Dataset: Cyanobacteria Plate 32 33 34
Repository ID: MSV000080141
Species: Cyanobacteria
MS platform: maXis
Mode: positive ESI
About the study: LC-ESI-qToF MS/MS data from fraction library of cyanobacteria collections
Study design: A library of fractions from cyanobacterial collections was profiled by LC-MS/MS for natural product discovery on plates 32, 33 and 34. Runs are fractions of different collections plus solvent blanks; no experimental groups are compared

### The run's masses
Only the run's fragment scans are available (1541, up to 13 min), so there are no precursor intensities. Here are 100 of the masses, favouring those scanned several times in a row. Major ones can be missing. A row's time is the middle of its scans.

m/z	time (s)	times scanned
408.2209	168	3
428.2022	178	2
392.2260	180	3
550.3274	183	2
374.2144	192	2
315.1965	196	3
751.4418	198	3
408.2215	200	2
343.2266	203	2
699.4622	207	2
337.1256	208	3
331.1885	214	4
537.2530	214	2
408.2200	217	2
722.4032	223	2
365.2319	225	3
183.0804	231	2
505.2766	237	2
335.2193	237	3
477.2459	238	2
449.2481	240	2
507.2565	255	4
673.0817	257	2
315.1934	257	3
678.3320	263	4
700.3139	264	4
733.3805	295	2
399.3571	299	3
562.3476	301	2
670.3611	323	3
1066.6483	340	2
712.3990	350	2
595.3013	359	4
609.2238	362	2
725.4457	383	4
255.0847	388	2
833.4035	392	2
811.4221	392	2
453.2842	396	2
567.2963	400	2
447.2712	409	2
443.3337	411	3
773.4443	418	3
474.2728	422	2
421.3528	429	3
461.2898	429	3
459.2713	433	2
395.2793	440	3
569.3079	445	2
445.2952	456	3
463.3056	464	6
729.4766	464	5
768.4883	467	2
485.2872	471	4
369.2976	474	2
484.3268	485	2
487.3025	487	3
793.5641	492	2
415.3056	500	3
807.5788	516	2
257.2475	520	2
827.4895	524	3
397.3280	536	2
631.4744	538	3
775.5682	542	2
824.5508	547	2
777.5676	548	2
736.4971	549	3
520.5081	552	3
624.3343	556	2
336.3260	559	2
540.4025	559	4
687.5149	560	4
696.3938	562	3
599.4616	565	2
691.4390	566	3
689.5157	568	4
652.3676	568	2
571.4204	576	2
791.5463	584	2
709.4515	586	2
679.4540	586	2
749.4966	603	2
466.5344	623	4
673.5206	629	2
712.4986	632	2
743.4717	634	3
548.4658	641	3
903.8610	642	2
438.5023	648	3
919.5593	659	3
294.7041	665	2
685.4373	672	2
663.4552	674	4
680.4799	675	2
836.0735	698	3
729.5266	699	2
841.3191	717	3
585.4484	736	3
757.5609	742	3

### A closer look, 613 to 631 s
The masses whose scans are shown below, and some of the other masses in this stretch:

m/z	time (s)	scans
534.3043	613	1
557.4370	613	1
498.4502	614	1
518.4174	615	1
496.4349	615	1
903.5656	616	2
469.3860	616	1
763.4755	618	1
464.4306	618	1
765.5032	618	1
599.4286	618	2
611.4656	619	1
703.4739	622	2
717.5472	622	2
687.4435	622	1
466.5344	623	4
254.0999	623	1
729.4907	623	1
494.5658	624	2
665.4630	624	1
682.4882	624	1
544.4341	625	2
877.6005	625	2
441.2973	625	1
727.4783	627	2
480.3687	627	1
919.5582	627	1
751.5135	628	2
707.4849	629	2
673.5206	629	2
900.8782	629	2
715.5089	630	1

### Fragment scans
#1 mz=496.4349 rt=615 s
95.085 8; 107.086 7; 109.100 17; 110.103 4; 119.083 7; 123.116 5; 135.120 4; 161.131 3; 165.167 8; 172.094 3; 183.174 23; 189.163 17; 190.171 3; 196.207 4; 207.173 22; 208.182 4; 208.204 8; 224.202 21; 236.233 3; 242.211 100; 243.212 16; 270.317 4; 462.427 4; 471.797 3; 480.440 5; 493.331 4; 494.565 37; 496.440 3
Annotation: Fragments with one fitting formula: 123.116 C9H15+, 107.086 C8H11+. No confident formula. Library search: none.

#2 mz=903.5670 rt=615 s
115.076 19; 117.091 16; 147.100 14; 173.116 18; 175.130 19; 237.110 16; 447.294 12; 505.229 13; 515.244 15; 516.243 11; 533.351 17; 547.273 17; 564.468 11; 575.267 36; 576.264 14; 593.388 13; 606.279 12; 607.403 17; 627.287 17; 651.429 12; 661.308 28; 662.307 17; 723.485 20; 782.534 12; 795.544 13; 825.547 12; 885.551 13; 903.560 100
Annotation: Precursor loses H2O to 885.551. Ion formula probably C55H75N4O7+. The call may need more than this one scan.

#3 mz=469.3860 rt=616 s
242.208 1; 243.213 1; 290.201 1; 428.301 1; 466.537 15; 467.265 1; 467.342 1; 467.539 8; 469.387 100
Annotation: The ion is C26H54NaO5+. Another ion of the same compound would help confirm this.

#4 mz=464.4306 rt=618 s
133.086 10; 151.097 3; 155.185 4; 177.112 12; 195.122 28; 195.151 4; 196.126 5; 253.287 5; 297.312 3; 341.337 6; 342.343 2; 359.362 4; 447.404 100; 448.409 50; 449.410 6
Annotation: Precursor loses NH3 to 447.404. Ion C26H58NO5+, likely [M+NH4]+ of C26H54O5; structure open. A better scan would help confirm this.
Ranked candidates for C26H54O5 [M+NH4]+: 2-[2-[2-(2-octadecoxyethoxy)ethoxy]ethoxy]ethanol, CCCCCCCCCCCCCCCCCCOCCOCCOCCOCCO, p=0.45; none of these, p=0.55

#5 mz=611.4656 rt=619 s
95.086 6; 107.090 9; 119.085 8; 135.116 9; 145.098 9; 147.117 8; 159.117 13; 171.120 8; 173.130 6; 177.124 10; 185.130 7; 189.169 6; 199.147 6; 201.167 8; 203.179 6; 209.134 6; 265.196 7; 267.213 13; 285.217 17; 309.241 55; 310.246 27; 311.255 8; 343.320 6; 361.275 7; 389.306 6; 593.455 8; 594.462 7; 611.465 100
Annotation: Precursor loses H2O to 593.455. Ion formula probably C39H63O5+.

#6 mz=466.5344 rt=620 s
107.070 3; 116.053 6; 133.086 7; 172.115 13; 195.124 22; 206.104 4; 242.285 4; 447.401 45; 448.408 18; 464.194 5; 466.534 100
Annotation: Ion formula probably C32H68N+. A better scan would help confirm this.

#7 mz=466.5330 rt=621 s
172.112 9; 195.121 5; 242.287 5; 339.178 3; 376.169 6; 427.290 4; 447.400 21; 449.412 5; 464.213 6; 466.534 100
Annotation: Ion formula probably C32H68N+. A better scan would help confirm this.

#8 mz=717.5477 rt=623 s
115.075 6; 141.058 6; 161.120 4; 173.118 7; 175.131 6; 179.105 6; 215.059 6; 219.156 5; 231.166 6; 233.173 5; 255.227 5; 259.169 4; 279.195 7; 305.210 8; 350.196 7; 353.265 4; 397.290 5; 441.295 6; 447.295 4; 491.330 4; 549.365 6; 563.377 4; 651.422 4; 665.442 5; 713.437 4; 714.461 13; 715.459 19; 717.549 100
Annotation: Fragments with one fitting formula: 173.118 C9H17O3+. No confident formula. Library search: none.

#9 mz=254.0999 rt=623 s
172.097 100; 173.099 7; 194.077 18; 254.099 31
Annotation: [M+Na]+ of C10H17NO5; a weak lead is 2-[acetyl(2-acetyloxyethyl)amino]ethyl acetate, CC(=O)OCCN(CCOC(C)=O)C(C)=O or something close to it.
Ranked candidates for C10H17NO5 [M+Na]+: 2-[acetyl(2-acetyloxyethyl)amino]ethyl acetate, CC(=O)OCCN(CCOC(C)=O)C(C)=O, p=0.28; none of these, p=0.72

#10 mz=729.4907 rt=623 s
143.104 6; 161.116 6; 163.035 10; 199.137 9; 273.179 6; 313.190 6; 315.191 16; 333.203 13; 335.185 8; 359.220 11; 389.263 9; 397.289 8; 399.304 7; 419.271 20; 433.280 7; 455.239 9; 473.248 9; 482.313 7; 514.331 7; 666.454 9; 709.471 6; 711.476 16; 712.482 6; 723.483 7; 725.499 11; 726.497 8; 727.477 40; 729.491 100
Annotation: Precursor loses H2O to 711.476. No confident formula. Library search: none.

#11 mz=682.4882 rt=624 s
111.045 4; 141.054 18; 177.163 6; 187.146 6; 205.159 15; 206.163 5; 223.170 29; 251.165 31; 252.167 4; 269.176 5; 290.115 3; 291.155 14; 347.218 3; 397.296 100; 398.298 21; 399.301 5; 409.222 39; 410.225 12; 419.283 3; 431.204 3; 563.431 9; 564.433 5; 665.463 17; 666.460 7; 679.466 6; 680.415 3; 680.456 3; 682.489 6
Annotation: Precursor loses NH3 to 665.463. Assigned ions: 409.222 C22H33O7+, 397.296 C23H41O5+, 251.165 C15H23O3+, 223.170 C14H23O2+. Ion formula probably C38H68NO9+.

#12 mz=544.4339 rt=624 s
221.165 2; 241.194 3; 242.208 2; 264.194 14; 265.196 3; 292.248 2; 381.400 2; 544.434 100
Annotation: Ion formula probably C32H59NNaO4+. Another ion of the same compound would help confirm this.

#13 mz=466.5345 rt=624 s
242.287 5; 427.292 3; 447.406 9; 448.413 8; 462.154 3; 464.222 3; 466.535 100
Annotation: Ion formula probably C32H68N+. A better scan would help confirm this.

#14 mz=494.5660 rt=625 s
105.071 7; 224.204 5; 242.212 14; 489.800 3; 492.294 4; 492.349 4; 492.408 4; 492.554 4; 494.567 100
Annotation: Ion formula probably C34H72N+.

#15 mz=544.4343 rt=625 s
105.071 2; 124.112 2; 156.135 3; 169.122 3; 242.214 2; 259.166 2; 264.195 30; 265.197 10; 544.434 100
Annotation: Ion formula probably C32H59NNaO4+. Another ion of the same compound would help confirm this.

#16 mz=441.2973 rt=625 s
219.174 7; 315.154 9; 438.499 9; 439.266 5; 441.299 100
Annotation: The ion is C26H42NaO4+. Another ion of the same compound would help confirm this.

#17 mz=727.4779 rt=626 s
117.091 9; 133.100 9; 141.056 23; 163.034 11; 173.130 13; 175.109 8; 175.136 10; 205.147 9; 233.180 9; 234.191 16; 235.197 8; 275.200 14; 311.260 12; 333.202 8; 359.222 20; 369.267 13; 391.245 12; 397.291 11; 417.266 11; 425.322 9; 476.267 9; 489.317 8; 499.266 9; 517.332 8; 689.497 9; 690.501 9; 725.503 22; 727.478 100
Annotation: Fragments with one fitting formula: 117.091 C6H13O2+. No confident formula. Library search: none.

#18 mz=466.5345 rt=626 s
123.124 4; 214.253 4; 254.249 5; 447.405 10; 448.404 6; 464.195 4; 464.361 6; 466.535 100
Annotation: Ion formula probably C32H68N+.

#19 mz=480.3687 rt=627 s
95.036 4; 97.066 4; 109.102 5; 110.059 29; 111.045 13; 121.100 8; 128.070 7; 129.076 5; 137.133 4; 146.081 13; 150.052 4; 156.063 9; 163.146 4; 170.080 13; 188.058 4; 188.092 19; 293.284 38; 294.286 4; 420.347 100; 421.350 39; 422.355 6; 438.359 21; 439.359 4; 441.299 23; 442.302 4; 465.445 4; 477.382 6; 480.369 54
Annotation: Precursor loses C2H2O to 438.359, C2H4O2 to 420.347. Peaks explained: 438.359 C26H48NO4+, 420.347 C26H46NO3+, 293.284 C20H37O+, 110.059 C6H8NO+. Ion formula probably C28H50NO5+.

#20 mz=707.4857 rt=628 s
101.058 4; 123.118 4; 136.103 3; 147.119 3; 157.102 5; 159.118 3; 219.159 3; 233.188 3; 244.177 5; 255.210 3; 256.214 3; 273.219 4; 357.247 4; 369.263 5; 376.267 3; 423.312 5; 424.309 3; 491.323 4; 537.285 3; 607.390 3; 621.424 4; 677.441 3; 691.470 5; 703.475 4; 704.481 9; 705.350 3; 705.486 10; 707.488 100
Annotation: Fragments with one fitting formula: 159.118 C12H15+, 123.118 C9H15+. No confident formula. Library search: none.

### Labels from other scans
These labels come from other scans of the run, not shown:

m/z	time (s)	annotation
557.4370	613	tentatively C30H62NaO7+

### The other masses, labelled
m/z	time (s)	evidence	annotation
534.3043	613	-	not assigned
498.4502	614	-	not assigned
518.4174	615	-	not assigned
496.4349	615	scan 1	not assigned
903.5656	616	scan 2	tentatively C55H75N4O7+
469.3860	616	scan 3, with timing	probably [M+Na]+ of the molecule that gives 464.4306 (C26H54O5)
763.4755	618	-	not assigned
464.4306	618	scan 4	probably C26H54O5 [M+NH4]+
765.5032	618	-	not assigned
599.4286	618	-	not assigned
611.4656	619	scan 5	tentatively C39H63O5+
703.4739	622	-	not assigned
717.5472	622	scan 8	not assigned
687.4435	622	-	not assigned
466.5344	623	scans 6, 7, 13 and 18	tentatively C32H68N+
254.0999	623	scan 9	tentatively 2-[acetyl(2-acetyloxyethyl)amino]ethyl acetate or an isomer, C10H17NO5 [M+Na]+, usually a lab contaminant
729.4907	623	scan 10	not assigned
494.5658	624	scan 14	tentatively C34H72N+
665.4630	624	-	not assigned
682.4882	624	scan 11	tentatively C38H68NO9+
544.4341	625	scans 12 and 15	tentatively C32H59NNaO4+
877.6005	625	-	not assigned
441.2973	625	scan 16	probably C26H42NaO4+
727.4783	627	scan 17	not assigned
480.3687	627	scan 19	tentatively C28H50NO5+
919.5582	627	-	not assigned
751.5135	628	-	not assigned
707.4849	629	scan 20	not assigned
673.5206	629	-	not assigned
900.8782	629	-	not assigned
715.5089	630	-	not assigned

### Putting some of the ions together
- At 618 s, 2 masses probably come from one molecule, C26H54O5: 464.4306 [M+NH4]+ and 469.3860 [M+Na]+.